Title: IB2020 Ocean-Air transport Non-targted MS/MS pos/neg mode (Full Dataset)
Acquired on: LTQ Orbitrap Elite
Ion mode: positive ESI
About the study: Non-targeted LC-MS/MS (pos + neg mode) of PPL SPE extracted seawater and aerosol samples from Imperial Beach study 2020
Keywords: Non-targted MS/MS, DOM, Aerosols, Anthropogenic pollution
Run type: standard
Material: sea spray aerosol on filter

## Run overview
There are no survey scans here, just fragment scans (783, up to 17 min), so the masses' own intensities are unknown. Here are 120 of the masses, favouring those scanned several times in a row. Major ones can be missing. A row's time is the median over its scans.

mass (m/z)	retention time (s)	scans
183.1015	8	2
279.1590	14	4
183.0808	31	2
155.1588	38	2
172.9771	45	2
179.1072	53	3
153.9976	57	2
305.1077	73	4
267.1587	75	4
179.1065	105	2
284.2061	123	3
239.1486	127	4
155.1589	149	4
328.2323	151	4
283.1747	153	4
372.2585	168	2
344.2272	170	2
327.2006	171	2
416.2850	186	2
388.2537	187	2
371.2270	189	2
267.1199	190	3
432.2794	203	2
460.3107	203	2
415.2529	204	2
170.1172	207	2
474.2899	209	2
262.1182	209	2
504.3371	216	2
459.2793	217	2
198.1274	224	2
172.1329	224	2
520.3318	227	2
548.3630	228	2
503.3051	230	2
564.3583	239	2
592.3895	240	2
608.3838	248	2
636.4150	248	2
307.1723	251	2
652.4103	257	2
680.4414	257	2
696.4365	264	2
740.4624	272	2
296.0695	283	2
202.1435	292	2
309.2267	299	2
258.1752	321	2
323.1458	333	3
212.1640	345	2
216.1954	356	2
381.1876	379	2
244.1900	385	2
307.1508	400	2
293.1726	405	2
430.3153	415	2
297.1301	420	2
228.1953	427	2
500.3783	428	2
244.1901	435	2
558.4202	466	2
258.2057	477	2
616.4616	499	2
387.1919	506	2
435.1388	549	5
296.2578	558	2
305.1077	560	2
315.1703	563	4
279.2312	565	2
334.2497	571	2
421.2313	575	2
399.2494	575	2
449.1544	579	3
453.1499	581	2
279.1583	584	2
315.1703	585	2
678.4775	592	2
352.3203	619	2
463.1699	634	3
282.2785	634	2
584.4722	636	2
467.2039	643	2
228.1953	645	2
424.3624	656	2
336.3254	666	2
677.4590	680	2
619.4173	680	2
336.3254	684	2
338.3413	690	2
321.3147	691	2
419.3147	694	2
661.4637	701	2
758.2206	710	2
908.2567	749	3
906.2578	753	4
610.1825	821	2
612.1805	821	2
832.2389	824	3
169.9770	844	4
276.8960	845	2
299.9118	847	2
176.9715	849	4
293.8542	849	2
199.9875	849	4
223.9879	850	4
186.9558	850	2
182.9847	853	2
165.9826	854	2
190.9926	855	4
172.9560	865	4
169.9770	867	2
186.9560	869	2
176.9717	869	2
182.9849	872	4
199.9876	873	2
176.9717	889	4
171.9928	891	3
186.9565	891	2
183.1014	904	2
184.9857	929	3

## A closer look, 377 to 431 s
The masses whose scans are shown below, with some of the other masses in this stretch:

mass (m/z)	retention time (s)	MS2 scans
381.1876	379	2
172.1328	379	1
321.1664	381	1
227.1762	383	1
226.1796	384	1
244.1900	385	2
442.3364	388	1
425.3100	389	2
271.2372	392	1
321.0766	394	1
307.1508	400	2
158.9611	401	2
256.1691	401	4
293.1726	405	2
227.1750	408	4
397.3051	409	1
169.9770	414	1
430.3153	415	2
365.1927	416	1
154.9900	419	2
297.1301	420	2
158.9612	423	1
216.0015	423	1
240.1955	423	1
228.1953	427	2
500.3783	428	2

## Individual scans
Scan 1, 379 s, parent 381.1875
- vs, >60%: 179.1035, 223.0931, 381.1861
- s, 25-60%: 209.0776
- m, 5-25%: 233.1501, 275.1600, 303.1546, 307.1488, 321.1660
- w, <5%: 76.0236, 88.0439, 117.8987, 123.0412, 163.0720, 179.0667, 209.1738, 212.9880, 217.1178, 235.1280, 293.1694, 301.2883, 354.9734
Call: Likely formula C18H30O7 ([M+Na]+, ion C18H30NaO7+).
Peak assignments:
  381.1861 = precursor
  321.1660 = C16H26NaO5+ loss of C2H4O2
  303.1546 = C16H24NaO4+ loss of C2H6O3
  275.1600 = C15H24NaO3+
  233.1501 = C13H22NaO2+
  223.0931 = C10H16NaO4+
  209.0776 = C9H14NaO4+
  179.1035 = C9H16NaO2+
  163.0720 = C8H12NaO2+

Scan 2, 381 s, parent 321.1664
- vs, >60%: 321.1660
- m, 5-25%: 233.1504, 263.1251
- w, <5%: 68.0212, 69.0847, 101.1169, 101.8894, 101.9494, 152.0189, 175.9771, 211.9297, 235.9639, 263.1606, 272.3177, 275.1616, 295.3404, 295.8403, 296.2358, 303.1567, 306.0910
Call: Tentative composition C16H26NaO5+.
Peak assignments:
  321.1660 = precursor
  275.1616 = C15H24NaO3+ loss of CH2O2
  263.1606 = C14H24NaO3+ loss of C2H2O2
  263.1251 = C13H20NaO4+ loss of C3H6O
  233.1504 = C13H22NaO2+ loss of C3H4O3

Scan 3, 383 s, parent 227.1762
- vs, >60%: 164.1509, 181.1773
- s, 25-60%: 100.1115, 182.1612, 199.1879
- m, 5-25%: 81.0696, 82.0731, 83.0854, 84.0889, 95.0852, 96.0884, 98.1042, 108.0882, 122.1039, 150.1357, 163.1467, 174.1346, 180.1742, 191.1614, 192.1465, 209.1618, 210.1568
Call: Low-mass fragments fit 100.1115 C6H14N+, 95.0852 C7H11+, 83.0854 C6H11+, 81.0696 C6H9+. No confident formula. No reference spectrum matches.

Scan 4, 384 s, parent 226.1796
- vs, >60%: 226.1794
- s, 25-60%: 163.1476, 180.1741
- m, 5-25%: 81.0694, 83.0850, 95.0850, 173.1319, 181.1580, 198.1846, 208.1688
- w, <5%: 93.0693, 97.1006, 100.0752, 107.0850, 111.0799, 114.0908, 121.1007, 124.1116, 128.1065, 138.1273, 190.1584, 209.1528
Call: The ion is C13H24NO2+.
Peak assignments:
  226.1794 = precursor
  209.1528 = C13H21O2+ loss of NH3
  208.1688 = C13H22NO+ loss of H2O
  198.1846 = C12H24NO+ loss of CO
  190.1584 = C13H20N+ loss of 2 H2O
  181.1580 = C12H21O+ loss of CH3NO
  180.1741 = C12H22N+ loss of CH2O2
  173.1319 = C13H17+ loss of 2 H2O + NH3
  163.1476 = C12H19+ loss of CH5NO2
  138.1273 = C9H16N+ loss of C4H8O2
  128.1065 = C7H14NO+ loss of C6H10O
  124.1116 = C8H14N+
  121.1007 = C9H13+
  114.0908 = C6H12NO+
  111.0799 = C7H11O+
  107.0850 = C8H11+
  100.0752 = C5H10NO+
  97.1006 = C7H13+
  95.0850 = C7H11+
  93.0693 = C7H9+
  83.0850 = C6H11+
  81.0694 = C6H9+

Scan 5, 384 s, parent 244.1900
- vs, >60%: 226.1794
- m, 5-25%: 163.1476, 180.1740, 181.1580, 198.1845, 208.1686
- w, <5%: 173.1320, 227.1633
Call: Likely formula C13H25NO3 ([M+H]+, ion C13H26NO3+). Likely class: Fatty Acyls.
Candidates for C13H25NO3 [M+H]+, with the chance of each:
  13-amino-13-oxotridecanoic acid, NC(=O)CCCCCCCCCCCC(=O)O (in silico): 21%
  not listed: 79%
Peak assignments:
  226.1794 = C13H24NO2+ loss of H2O
  208.1686 = C13H22NO+ loss of 2 H2O
  198.1845 = C12H24NO+ loss of CH2O2
  181.1580 = C12H21O+ loss of CH5NO2
  180.1740 = C12H22N+ loss of CH2O2 + H2O
  163.1476 = C12H19+

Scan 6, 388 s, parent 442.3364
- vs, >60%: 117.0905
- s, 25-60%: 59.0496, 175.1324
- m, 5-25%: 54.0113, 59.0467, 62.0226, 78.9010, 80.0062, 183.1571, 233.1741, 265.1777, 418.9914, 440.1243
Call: Likely PPG (7), CC(O)COC(C)COC(C)COC(C)COC(C)COC(C)COC(C)CO or a close isomer (C21H44O8, [M+NH4]+). Likely class: Organooxygen compounds.
Candidates for C21H44O8 [M+NH4]+, with the chance of each:
  PPG (7), CC(O)COC(C)COC(C)COC(C)COC(C)COC(C)COC(C)CO: 49%
  CC(O)COCC(C)OCC(C)OCC(C)OCC(C)OCC(C)OCC(C)O: 6%
  not listed: 45%
Peak assignments:
  233.1741 = C12H25O4+
  175.1324 = C9H19O3+
  117.0905 = C6H13O2+
  59.0496 = C3H7O+

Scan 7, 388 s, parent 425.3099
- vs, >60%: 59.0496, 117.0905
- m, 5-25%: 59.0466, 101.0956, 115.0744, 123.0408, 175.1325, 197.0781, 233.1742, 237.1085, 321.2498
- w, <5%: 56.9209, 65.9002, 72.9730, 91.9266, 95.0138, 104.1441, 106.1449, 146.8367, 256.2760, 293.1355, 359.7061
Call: Appears at about the same time as scan 6, and the two masses fit one molecule, C21H44O8, as [M+NH4]+ there and [M+H]+ here. [M+H]+ of C21H44O8, probably PPG (7), CC(O)COC(C)COC(C)COC(C)COC(C)COC(C)COC(C)CO. Likely class: Organooxygen compounds. This scan alone may not settle the call.
Candidates for C21H44O8 [M+H]+, with the chance of each:
  PPG (7), CC(O)COC(C)COC(C)COC(C)COC(C)COC(C)COC(C)CO: 76%
  CC(O)COCC(C)OCC(C)OCC(C)OCC(C)OCC(C)OCC(C)O: 9%
  not listed: 15%
Peak assignments:
  233.1742 = C12H25O4+
  175.1325 = C9H19O3+
  117.0905 = C6H13O2+
  115.0744 = C6H11O2+
  101.0956 = C6H13O+
  59.0496 = C3H7O+

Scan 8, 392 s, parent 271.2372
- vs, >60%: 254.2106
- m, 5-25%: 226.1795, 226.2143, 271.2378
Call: Likely formula C15H30N2O2 ([M+H]+, ion C15H31N2O2+).
Peak assignments:
  271.2378 = precursor
  254.2106 = C15H28NO2+ loss of NH3
  226.1795 = C13H24NO2+ loss of C2H7N

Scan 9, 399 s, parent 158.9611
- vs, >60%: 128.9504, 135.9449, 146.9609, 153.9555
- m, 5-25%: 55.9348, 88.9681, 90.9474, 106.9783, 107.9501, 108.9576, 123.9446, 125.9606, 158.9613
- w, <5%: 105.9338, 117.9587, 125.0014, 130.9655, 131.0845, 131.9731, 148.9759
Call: Reads as inorganic or metal-containing ion.

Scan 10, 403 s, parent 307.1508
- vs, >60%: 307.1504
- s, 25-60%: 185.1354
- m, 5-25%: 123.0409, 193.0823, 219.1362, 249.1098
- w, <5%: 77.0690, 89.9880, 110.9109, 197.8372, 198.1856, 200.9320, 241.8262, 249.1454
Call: Tentative composition C15H24NaO5+.

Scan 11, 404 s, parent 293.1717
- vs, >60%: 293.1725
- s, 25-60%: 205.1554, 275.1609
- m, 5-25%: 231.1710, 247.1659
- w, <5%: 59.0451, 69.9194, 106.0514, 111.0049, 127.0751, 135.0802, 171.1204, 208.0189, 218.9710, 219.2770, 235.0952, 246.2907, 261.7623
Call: Likely formula C15H26O4 ([M+Na]+, ion C15H26NaO4+).
Peak assignments:
  293.1725 = precursor
  275.1609 = C15H24NaO3+ loss of H2O
  247.1659 = C14H24NaO2+ loss of CH2O2
  231.1710 = C14H24NaO+ loss of CH2O3
  205.1554 = C12H22NaO+ loss of C3H4O3
  111.0049 = C3H4NaO3+

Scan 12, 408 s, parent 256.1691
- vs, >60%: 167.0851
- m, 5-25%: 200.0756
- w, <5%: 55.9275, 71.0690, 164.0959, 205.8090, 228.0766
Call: The ion is C17H22NO+. Likely class: Benzene and substituted derivatives.
Peak assignments:
  167.0851 = C13H11+ loss of C4H11NO

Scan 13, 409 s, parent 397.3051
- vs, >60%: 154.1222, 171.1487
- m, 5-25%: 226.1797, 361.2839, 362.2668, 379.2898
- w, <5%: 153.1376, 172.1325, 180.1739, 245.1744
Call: Likely formula C22H40N2O4 ([M+H]+, ion C22H41N2O4+).
Candidates for C22H40N2O4 [M+H]+, with the chance of each:
  NC(=O)CC1(CNC(=O)CCCCCCCCCCCC(=O)O)CCCCC1 (in silico): 11%
  not listed: 89%
Peak assignments:
  362.2668 = C22H36NO3+ loss of H2O + NH3
  361.2839 = C22H37N2O2+ loss of 2 H2O
  226.1797 = C13H24NO2+
  172.1325 = C9H18NO2+
  171.1487 = C9H19N2O+
  154.1222 = C9H16NO+
  153.1376 = C9H17N2+

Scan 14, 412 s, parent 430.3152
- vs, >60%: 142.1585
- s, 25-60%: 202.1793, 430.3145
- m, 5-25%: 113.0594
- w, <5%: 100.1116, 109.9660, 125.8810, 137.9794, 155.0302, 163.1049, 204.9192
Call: Ranked ion formulas (unconfirmed): C23H44NO6+, score 0.73. If right, neutral C23H43NO6, [M+H]+. If C23H44NO6+: fragment formulas: 202.1793 C11H24NO2+, 142.1585 C9H20N+, 113.0594 C6H9O2+. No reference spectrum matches.

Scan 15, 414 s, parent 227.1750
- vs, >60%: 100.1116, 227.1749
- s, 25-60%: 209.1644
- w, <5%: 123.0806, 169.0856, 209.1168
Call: [M+H]+ of C12H22N2O2; best candidate, uncertain: 1,8-diazacyclotetradecane-2,7-dione, O=C1CCCCC(=O)NCCCCCCN1.
Candidates for C12H22N2O2 [M+H]+, with the chance of each:
  1,8-diazacyclotetradecane-2,7-dione, O=C1CCCCC(=O)NCCCCCCN1: 63%
  not listed: 37%
Peak assignments:
  227.1749 = precursor
  209.1644 = C12H21N2O+ loss of H2O
  100.1116 = C6H14N+

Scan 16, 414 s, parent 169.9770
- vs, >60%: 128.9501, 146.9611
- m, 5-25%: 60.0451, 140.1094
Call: Reads as inorganic or metal-containing ion.

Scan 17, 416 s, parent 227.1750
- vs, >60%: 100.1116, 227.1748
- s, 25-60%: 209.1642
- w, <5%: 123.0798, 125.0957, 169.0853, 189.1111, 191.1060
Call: The ion is C12H23N2O2+.
Peak assignments:
  227.1748 = precursor
  209.1642 = C12H21N2O+ loss of H2O
  125.0957 = C8H13O+
  100.1116 = C6H14N+

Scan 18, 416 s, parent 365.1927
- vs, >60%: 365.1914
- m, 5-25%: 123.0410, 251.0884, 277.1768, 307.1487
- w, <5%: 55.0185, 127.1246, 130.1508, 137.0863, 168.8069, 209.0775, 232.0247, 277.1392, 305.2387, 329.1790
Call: Tentative composition C18H30NaO6+.
Peak assignments:
  365.1914 = precursor
  277.1768 = C15H26NaO3+ loss of C3H4O3
  277.1392 = C14H22NaO4+ loss of C4H8O2
  251.0884 = C11H16NaO5+
  209.0775 = C9H14NaO4+
  123.0410 = C5H8NaO2+
  55.0185 = C3H3O+

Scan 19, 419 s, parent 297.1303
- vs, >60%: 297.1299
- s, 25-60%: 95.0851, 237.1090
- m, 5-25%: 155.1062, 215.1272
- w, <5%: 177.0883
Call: Likely formula C13H22O6 ([M+Na]+, ion C13H22NaO6+). Likely class: Carboxylic acids and derivatives.
Candidates for C13H22O6 [M+Na]+, with the chance of each:
  4,7-diacetyloxyheptyl acetate, CC(=O)OCCCC(CCCOC(C)=O)OC(C)=O: 4%
  2,2-bis(acetyloxymethyl)pentyl acetate, CCCC(COC(C)=O)(COC(C)=O)COC(C)=O: 4%
  (3,5-diacetyloxy-2,4-dimethylpentyl) acetate, CC(=O)OCC(C)C(OC(C)=O)C(C)COC(C)=O: 4%
  CCCCC(OC(C)=O)C(COC(C)=O)OC(C)=O (in silico): 3%
  not listed: 85%
Peak assignments:
  297.1299 = precursor
  237.1090 = C11H18NaO4+ loss of C2H4O2
  215.1272 = C11H19O4+ loss of C2H3NaO2
  177.0883 = C9H14NaO2+
  155.1062 = C9H15O2+
  95.0851 = C7H11+

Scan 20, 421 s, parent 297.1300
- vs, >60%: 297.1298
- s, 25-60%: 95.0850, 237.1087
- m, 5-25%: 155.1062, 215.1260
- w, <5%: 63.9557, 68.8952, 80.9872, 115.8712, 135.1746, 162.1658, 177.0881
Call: Likely formula C13H22O6 ([M+Na]+, ion C13H22NaO6+). Likely class: Carboxylic acids and derivatives.
Candidates for C13H22O6 [M+Na]+, with the chance of each:
  4,7-diacetyloxyheptyl acetate, CC(=O)OCCCC(CCCOC(C)=O)OC(C)=O: 4%
  2,2-bis(acetyloxymethyl)pentyl acetate, CCCC(COC(C)=O)(COC(C)=O)COC(C)=O: 4%
  (3,5-diacetyloxy-2,4-dimethylpentyl) acetate, CC(=O)OCC(C)C(OC(C)=O)C(C)COC(C)=O: 4%
  CCCCC(OC(C)=O)C(COC(C)=O)OC(C)=O (in silico): 3%
  not listed: 85%
Peak assignments:
  297.1298 = precursor
  237.1087 = C11H18NaO4+ loss of C2H4O2
  215.1260 = C11H19O4+ loss of C2H3NaO2
  177.0881 = C9H14NaO2+
  155.1062 = C9H15O2+
  95.0850 = C7H11+

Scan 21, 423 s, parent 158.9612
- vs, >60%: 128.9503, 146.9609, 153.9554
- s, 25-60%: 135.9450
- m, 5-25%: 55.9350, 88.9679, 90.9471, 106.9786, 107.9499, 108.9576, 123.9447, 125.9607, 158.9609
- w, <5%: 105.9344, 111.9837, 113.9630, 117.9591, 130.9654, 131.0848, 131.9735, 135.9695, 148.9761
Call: Reads as inorganic or metal-containing ion.

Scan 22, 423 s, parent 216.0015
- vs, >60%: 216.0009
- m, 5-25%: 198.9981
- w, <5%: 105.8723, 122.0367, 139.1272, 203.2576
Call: Likely formula C8H10BrNO ([M+H]+, ion C8H11BrNO+). This scan alone may not settle the call.
Peak assignments:
  216.0009 = precursor
  198.9981 = C8H10BrN+•

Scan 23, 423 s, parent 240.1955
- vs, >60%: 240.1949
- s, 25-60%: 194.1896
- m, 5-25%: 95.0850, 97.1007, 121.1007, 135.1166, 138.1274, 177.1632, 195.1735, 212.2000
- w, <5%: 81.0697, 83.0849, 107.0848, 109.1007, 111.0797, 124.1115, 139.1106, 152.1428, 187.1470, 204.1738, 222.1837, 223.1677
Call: The ion is C14H26NO2+.
Candidates, with the chance of each:
  14-amino-14-oxotetradecanoic acid, NC(=O)CCCCCCCCCCCCC(=O)O as [M+H-H2O]+ (in silico): 11%
  azacyclopentadecane-2,15-dione, O=C1CCCCCCCCCCCCC(=O)N1 as [M+H]+: 9%
  13-cyanotridecanoic acid, N#CCCCCCCCCCCCCC(=O)O as [M+H]+: 5%
  not listed: 75%
Peak assignments:
  240.1949 = precursor
  223.1677 = C14H23O2+ loss of NH3
  222.1837 = C14H24NO+ loss of H2O
  212.2000 = C13H26NO+ loss of CO
  204.1738 = C14H22N+ loss of 2 H2O
  195.1735 = C13H23O+ loss of CH3NO
  194.1896 = C13H24N+ loss of CH2O2
  187.1470 = C14H19+ loss of 2 H2O + NH3
  177.1632 = C13H21+ loss of CH5NO2
  152.1428 = C10H18N+ loss of C4H8O2
  139.1106 = C9H15O+
  138.1274 = C9H16N+
  135.1166 = C10H15+
  124.1115 = C8H14N+
  121.1007 = C9H13+
  111.0797 = C7H11O+
  109.1007 = C8H13+
  107.0848 = C8H11+
  97.1007 = C7H13+
  95.0850 = C7H11+
  83.0849 = C6H11+
  81.0697 = C6H9+

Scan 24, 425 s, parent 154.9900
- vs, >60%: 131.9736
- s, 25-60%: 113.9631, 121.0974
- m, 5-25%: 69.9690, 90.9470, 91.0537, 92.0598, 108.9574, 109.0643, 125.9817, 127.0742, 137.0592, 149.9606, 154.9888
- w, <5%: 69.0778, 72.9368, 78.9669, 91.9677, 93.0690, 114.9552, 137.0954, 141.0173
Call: Likely iron adduct ion: FeC4H7N2O+.

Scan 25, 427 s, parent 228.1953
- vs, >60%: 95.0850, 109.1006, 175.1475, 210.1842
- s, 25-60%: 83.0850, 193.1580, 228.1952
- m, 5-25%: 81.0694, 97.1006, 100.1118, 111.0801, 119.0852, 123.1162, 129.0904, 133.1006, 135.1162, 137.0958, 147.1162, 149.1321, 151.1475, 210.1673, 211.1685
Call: The ion is C13H26NO2+. Likely class: Fatty Acyls.
Peak assignments:
  228.1952 = precursor
  211.1685 = C13H23O2+ loss of NH3
  210.1842 = C13H24NO+ loss of H2O
  193.1580 = C13H21O+ loss of H2O + NH3
  175.1475 = C13H19+ loss of 2 H2O + NH3
  151.1475 = C11H19+ loss of C2H7NO2
  149.1321 = C11H17+
  147.1162 = C11H15+
  135.1162 = C10H15+
  133.1006 = C10H13+
  129.0904 = C7H13O2+ loss of C6H13N
  123.1162 = C9H15+
  119.0852 = C9H11+
  111.0801 = C7H11O+
  109.1006 = C8H13+
  100.1118 = C6H14N+
  97.1006 = C7H13+
  95.0850 = C7H11+
  83.0850 = C6H11+
  81.0694 = C6H9+

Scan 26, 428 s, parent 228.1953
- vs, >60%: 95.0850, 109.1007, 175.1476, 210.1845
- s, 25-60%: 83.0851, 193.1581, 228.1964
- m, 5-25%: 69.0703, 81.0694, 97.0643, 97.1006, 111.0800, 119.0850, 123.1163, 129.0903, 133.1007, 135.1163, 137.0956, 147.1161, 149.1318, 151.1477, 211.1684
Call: The ion is C13H26NO2+. Likely class: Fatty Acyls.
Peak assignments:
  228.1964 = precursor
  211.1684 = C13H23O2+ loss of NH3
  210.1845 = C13H24NO+ loss of H2O
  193.1581 = C13H21O+ loss of H2O + NH3
  175.1476 = C13H19+ loss of 2 H2O + NH3
  151.1477 = C11H19+ loss of C2H7NO2
  149.1318 = C11H17+
  147.1161 = C11H15+
  135.1163 = C10H15+
  133.1007 = C10H13+
  129.0903 = C7H13O2+ loss of C6H13N
  123.1163 = C9H15+
  119.0850 = C9H11+
  111.0800 = C7H11O+
  109.1007 = C8H13+
  97.1006 = C7H13+
  97.0643 = C6H9O+
  95.0850 = C7H11+
  83.0851 = C6H11+
  81.0694 = C6H9+
  69.0703 = C5H9+

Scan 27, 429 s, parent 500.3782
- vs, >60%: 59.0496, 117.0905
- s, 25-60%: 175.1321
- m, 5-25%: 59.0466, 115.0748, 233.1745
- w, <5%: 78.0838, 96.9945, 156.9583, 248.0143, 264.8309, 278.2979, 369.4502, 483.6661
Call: [M+NH4]+ of C24H50O9, probably PPG (8), CC(O)COC(C)COC(C)COC(C)COC(C)COC(C)COC(C)COC(C)CO. Likely class: Organooxygen compounds.
Candidates for C24H50O9 [M+NH4]+, with the chance of each:
  PPG (8), CC(O)COC(C)COC(C)COC(C)COC(C)COC(C)COC(C)COC(C)CO: 85%
  not listed: 15%
Peak assignments:
  233.1745 = C12H25O4+
  175.1321 = C9H19O3+
  117.0905 = C6H13O2+
  115.0748 = C6H11O2+
  59.0496 = C3H7O+

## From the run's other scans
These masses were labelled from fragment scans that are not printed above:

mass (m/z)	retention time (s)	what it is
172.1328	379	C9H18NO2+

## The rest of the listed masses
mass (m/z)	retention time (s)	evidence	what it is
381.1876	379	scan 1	probably C18H30O7 [M+Na]+
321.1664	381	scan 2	tentatively C16H26NaO5+
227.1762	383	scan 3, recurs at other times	no label (perhaps background, or a peak's tail)
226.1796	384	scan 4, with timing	probably [M+H-H2O]+ of the molecule that gives 244.1900 (C13H25NO3)
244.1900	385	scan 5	probably C13H25NO3 [M+H]+
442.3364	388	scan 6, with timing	probably [M+NH4]+ of the molecule that gives 425.3100 (likely PPG (7)), usually a lab contaminant
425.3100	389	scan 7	likely PPG (7), C21H44O8 [M+H]+, usually a lab contaminant
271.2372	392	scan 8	probably C15H30N2O2 [M+H]+
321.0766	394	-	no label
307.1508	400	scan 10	tentatively C15H24NaO5+
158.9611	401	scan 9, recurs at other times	probably an inorganic or metal-containing ion (perhaps background, or a peak's tail)
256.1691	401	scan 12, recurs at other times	C17H22NO+ (perhaps background, or a peak's tail)
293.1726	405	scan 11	probably C15H26O4 [M+Na]+
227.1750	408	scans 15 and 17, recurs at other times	tentatively 1,8-diazacyclotetradecane-2,7-dione, C12H22N2O2 [M+H]+, usually a lab contaminant (perhaps background, or a peak's tail)
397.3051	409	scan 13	probably C22H40N2O4 [M+H]+
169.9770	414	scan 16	probably an inorganic or metal-containing ion
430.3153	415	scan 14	no label
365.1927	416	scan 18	tentatively C18H30NaO6+
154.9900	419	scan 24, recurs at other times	probably an iron adduct ion (perhaps background, or a peak's tail)
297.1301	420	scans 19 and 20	probably C13H22O6 [M+Na]+
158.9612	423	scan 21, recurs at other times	probably an inorganic or metal-containing ion (perhaps background, or a peak's tail)
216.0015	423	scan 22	probably C8H10BrNO [M+H]+
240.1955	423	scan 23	C14H26NO2+
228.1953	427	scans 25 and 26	C13H26NO2+
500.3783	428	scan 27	likely PPG (8), C24H50O9 [M+NH4]+, usually a lab contaminant

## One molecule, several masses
- At 385 s, 2 masses probably come from one molecule, C13H25NO3: 244.1900 [M+H]+ and 226.1796 [M+H-H2O]+.
- At 389 s, 2 masses probably come from one molecule, likely PPG (7) (C21H44O8), usually a lab contaminant: 425.3100 [M+H]+ and 442.3364 [M+NH4]+.